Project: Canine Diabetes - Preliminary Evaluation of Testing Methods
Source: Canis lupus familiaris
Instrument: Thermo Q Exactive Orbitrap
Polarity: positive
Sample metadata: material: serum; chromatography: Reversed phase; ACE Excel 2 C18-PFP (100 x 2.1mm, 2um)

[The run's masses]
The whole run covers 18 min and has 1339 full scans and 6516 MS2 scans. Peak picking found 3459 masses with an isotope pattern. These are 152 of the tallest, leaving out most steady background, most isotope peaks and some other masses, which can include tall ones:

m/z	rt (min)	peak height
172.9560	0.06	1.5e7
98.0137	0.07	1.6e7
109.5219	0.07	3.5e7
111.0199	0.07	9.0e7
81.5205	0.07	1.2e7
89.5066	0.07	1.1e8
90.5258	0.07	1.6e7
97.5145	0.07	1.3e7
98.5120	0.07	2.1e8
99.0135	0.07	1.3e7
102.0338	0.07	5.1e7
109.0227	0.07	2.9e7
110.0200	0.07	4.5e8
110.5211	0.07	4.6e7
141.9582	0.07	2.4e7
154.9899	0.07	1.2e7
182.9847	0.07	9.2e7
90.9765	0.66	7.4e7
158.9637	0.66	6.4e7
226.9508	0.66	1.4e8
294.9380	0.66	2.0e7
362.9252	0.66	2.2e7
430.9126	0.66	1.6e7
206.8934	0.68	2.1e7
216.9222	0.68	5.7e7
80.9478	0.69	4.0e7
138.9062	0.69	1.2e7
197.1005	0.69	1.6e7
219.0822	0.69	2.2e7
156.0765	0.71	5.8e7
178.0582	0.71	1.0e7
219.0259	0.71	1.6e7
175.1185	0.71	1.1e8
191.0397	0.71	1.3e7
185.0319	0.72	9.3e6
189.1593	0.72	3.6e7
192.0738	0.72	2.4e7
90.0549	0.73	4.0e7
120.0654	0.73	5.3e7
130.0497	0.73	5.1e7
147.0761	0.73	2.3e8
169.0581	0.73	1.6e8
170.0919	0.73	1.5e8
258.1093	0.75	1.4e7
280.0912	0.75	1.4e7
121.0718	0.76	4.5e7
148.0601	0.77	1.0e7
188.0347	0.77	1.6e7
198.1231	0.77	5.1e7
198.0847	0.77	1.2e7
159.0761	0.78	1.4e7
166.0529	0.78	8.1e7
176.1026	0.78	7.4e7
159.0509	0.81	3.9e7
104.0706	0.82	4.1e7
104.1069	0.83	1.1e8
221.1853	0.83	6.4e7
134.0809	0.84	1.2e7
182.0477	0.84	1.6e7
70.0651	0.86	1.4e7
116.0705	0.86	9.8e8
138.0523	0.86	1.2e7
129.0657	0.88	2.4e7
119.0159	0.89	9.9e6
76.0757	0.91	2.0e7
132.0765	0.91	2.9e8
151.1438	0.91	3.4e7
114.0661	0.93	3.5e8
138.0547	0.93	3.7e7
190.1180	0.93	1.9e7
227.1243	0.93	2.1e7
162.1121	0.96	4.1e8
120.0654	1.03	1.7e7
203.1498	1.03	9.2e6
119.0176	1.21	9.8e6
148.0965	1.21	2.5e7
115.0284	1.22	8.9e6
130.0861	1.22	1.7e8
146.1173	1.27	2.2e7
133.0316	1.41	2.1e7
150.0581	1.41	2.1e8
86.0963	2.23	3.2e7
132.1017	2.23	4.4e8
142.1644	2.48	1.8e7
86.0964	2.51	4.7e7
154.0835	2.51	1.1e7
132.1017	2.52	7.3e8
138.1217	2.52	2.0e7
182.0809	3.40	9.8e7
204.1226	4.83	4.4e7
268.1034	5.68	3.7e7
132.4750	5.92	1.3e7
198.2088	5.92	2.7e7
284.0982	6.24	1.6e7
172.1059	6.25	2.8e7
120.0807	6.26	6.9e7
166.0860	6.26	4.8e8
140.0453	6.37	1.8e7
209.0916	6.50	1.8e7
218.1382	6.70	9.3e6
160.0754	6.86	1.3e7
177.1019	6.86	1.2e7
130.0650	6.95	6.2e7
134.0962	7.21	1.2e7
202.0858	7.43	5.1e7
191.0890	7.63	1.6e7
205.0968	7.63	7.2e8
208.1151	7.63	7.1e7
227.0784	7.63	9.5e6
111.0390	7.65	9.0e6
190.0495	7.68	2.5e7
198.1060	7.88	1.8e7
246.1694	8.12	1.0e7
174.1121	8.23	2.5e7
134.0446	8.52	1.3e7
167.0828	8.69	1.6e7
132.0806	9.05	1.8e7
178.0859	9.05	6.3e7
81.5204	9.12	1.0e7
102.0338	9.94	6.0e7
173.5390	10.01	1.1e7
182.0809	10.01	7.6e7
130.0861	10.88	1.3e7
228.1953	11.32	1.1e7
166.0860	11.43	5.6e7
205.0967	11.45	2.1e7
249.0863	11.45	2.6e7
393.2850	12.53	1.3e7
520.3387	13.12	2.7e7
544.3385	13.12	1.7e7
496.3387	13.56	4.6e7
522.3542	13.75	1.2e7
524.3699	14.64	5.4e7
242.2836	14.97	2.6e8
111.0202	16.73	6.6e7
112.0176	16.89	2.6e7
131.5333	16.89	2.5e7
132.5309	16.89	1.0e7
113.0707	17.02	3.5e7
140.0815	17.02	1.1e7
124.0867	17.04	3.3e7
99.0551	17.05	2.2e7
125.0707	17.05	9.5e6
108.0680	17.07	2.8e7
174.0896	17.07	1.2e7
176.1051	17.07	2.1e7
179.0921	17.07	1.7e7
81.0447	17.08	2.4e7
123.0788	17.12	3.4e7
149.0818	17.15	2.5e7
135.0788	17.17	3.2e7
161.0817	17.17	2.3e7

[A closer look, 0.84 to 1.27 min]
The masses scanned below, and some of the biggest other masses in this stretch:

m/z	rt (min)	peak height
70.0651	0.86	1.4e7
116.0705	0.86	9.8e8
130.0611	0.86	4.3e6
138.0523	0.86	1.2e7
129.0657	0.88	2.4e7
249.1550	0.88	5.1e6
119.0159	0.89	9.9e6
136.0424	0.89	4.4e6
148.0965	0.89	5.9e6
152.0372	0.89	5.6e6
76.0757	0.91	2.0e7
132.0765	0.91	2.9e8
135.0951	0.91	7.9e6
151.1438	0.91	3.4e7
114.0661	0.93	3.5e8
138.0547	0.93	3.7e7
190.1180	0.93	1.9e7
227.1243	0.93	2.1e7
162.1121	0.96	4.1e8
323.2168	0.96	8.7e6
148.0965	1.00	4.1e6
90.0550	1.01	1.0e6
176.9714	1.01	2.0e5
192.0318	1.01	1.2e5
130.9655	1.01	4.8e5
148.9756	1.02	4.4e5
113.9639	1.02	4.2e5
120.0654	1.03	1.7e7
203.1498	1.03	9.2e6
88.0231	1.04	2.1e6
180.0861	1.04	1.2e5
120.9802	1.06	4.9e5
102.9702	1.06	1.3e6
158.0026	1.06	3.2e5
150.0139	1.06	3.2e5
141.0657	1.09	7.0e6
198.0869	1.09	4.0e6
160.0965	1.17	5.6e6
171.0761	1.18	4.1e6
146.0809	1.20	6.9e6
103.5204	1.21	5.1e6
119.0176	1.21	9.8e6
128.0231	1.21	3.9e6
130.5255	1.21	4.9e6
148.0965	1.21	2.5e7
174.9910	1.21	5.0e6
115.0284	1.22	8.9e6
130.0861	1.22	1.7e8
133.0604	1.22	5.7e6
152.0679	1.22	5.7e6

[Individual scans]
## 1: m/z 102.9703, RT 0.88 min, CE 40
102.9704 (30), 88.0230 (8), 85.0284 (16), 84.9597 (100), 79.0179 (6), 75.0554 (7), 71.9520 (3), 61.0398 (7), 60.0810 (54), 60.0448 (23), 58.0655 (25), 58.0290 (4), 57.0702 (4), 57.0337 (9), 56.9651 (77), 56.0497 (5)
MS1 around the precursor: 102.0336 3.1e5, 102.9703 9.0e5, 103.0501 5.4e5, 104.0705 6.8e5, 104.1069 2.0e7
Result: Precursor loses H2O to 84.9597, CH2O2 to 56.9651.

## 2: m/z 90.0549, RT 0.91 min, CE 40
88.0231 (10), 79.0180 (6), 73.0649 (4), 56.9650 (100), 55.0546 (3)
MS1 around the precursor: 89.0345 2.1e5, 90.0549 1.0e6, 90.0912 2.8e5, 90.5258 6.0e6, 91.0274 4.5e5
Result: Ion formula probably C3H8NO2+. Much of the strong signal is not assigned to this ion. The spectrum may be mixed.

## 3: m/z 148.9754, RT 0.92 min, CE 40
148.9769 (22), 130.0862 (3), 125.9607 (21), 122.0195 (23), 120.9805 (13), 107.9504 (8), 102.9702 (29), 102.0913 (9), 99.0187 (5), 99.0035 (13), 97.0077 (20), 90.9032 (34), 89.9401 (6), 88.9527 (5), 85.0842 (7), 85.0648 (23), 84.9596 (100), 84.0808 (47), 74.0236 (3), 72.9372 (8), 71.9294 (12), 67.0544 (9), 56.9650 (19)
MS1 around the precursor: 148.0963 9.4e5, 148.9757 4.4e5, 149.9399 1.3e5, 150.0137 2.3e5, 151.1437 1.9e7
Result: Reads as inorganic or metal-containing ion. Estimated probability 0.80.

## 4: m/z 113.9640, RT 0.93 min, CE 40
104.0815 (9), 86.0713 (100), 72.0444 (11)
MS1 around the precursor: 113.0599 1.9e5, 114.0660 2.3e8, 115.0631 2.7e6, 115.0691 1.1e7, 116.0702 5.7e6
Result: Reads as iron adduct ion (FeC2H4NO+). This scan alone may not settle the call. Estimated probability 0.95. The spectrum may be mixed.

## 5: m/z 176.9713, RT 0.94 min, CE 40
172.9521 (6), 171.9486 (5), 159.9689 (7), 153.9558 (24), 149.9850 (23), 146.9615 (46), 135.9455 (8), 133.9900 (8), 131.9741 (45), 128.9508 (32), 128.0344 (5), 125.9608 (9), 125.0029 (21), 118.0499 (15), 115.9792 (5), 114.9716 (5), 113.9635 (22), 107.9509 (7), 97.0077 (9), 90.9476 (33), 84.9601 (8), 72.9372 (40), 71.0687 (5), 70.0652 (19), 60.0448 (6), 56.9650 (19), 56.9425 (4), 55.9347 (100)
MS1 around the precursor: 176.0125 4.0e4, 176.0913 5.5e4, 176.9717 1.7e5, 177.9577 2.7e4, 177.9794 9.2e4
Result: Reads as inorganic or metal-containing ion. Estimated probability 0.80.

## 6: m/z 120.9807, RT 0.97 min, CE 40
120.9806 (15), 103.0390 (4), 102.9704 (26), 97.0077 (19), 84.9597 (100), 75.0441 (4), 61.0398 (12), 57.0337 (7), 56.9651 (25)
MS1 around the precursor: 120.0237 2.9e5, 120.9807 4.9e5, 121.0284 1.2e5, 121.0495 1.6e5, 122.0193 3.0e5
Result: Reads as inorganic or metal-containing ion. Estimated probability 0.80.

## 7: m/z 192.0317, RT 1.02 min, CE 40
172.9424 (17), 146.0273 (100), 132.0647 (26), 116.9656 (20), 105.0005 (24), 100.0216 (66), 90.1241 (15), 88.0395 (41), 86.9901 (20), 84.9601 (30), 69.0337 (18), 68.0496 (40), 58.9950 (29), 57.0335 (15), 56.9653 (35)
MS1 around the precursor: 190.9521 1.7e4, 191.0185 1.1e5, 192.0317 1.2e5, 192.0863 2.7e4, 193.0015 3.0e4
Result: Precursor loses CH2O2 to 146.0273. Fragments: 146.0273 C5H8NO2S+, 100.0216 C4H6NS+. Ion formula probably C6H10NO4S+. Estimated probability 0.83. Class: Carboxylic acids and derivatives.
Ranked candidates for C6H9NO4S [M+H]+: 2-methyl-1,3-thiazolidine-2,4-dicarboxylic acid, CC1(C(=O)O)NC(C(=O)O)CS1: 29% | none of these: 71%

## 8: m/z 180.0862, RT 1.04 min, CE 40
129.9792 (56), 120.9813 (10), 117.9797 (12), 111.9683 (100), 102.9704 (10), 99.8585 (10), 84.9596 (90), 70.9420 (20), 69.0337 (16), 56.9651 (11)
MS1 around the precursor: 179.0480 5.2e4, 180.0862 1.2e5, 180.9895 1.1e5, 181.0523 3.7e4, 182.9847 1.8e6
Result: The ion is C6H14NO5+. This scan alone may not settle the call. Much of the strong signal is not assigned to this ion.

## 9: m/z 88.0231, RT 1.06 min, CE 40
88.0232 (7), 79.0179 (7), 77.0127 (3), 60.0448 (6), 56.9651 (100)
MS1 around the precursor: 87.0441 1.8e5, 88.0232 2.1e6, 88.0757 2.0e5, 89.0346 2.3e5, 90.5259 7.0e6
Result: Unassigned.

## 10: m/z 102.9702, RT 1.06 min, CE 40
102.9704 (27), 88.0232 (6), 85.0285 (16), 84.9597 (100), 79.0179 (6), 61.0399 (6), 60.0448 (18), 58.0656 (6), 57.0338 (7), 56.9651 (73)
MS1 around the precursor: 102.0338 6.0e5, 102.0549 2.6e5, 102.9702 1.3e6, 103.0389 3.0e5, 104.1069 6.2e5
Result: Precursor loses H2O to 84.9597, CH2O2 to 56.9651.

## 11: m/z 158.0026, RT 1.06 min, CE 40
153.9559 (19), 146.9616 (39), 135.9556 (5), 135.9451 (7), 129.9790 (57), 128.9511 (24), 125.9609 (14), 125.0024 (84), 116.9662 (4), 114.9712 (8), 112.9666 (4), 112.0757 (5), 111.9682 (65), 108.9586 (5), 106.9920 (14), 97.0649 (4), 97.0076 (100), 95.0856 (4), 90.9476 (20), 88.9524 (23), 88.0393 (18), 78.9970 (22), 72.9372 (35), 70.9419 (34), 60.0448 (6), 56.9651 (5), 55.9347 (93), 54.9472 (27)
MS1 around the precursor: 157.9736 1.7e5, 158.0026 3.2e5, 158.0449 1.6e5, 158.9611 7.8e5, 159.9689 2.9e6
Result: Reads as inorganic or metal-containing ion. Estimated probability 0.80. The spectrum may be mixed.

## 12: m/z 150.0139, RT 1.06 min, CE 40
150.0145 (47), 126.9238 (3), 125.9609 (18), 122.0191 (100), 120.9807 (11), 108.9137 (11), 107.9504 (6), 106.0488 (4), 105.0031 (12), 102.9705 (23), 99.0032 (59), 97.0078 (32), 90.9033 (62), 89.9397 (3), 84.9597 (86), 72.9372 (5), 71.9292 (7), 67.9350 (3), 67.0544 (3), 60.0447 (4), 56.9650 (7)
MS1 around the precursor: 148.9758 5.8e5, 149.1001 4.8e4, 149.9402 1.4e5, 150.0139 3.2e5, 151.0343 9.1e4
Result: Reads as inorganic or metal-containing ion. Estimated probability 0.80.

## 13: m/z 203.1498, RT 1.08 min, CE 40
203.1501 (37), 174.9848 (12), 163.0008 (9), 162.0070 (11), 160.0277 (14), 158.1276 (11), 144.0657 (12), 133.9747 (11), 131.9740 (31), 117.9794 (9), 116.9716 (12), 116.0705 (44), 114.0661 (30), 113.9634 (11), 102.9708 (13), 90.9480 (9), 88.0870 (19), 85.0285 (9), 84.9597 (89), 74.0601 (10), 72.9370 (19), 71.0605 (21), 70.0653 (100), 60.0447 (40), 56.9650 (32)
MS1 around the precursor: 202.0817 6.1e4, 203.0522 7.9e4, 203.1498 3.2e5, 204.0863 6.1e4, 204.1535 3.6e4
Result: Precursor loses CH3NO to 158.1276. Fragment formulas: 116.0705 C5H10NO2+, 114.0661 C4H8N3O+, 88.0870 C3H10N3+, 71.0605 C3H7N2+, 70.0653 C4H8N+, 60.0447 C2H6NO+. The ion is C8H19N4O2+.

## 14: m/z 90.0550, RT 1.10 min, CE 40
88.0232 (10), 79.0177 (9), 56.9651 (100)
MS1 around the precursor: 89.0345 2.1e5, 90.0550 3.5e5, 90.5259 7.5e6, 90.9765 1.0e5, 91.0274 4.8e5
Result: Ion formula probably C3H8NO2+. Much of the strong signal is not assigned to this ion. The spectrum may be mixed.

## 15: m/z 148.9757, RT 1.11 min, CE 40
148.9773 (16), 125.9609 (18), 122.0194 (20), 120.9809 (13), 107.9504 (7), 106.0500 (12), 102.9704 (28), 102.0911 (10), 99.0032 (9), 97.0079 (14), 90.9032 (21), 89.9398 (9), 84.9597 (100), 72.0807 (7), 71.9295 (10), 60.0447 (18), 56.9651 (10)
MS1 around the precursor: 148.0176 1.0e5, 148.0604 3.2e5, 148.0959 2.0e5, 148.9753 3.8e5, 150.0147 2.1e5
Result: Reads as inorganic or metal-containing ion. Estimated probability 0.80.

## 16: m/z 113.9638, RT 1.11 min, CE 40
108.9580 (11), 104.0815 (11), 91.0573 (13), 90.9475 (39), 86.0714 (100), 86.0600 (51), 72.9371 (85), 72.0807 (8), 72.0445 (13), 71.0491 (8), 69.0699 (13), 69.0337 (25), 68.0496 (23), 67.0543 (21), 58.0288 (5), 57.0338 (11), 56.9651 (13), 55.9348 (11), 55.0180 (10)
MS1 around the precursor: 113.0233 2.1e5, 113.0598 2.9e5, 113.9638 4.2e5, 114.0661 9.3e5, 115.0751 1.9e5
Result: Reads as iron adduct ion (FeC2H4NO+). Estimated probability 0.97. The spectrum may be mixed.

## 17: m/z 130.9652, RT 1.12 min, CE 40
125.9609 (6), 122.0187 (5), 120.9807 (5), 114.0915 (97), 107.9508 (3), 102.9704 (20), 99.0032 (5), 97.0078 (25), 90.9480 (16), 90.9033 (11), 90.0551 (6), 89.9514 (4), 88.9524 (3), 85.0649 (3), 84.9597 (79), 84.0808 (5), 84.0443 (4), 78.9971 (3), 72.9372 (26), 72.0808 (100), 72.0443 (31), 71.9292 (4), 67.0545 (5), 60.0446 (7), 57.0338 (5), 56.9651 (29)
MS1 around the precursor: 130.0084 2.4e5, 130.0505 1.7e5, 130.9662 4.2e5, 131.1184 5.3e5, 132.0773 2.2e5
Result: Precursor loses CH2O2 to 84.9597. The spectrum may be mixed.

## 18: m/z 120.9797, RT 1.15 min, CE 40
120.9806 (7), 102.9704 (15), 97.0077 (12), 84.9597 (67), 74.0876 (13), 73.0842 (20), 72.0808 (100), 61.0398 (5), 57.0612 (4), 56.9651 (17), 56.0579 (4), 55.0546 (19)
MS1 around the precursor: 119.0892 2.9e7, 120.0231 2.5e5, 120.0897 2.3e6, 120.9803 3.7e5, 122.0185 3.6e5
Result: Precursor loses H2O to 102.9704, 2 H2O to 84.9597.

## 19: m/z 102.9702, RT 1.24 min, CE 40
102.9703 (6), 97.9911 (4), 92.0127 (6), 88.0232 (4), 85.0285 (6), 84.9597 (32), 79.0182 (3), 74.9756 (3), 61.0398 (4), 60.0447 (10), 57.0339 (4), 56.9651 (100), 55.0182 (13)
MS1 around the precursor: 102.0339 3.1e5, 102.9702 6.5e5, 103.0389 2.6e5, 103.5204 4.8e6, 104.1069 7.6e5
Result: Precursor loses H2O to 84.9597, CH2O2 to 56.9651. The spectrum may be mixed.

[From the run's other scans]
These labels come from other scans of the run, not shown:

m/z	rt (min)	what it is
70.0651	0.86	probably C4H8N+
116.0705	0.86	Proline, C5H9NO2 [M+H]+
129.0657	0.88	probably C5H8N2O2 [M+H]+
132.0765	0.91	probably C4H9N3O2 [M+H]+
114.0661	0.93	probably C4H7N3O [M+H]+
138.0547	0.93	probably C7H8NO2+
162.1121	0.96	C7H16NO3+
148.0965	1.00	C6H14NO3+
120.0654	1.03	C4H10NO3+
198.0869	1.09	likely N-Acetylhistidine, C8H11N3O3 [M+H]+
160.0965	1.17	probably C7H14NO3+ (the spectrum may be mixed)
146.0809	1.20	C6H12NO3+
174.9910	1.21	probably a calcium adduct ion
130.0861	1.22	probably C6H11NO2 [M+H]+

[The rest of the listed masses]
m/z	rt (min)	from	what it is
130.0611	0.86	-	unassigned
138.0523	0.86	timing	probably [M+Na]+ of the molecule that gives 116.0705 (Proline)
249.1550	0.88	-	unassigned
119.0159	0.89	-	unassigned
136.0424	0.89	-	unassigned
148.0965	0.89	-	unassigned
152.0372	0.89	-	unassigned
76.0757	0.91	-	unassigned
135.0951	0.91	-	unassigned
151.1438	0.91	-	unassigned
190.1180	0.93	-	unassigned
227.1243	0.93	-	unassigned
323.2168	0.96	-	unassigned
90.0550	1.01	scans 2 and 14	tentatively C3H8NO2+ (the spectrum may be mixed)
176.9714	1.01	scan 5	probably an inorganic or metal-containing ion
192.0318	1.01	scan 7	tentatively C6H10NO4S+
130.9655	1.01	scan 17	unassigned
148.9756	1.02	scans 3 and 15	probably an inorganic or metal-containing ion
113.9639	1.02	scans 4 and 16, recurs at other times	probably an iron adduct ion (perhaps background, or a peak's tail)
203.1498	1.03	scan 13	probably C8H19N4O2+
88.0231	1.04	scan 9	unassigned
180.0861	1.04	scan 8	probably C6H14NO5+ (the spectrum may be mixed)
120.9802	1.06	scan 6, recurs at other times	probably an inorganic or metal-containing ion (perhaps background, or a peak's tail)
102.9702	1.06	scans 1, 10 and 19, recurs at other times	unassigned (perhaps background, or a peak's tail)
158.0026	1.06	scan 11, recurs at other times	probably an inorganic or metal-containing ion (perhaps background, or a peak's tail)
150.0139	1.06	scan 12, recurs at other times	probably an inorganic or metal-containing ion (perhaps background, or a peak's tail)
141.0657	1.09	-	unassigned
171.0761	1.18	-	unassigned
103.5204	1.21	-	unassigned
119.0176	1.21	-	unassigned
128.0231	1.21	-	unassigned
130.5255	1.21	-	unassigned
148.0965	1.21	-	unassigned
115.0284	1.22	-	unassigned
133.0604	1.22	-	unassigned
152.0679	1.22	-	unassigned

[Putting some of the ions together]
- At 0.86 min, 2 masses probably come from one molecule, Proline (C5H9NO2): 116.0705 [M+H]+ and 138.0523 [M+Na]+.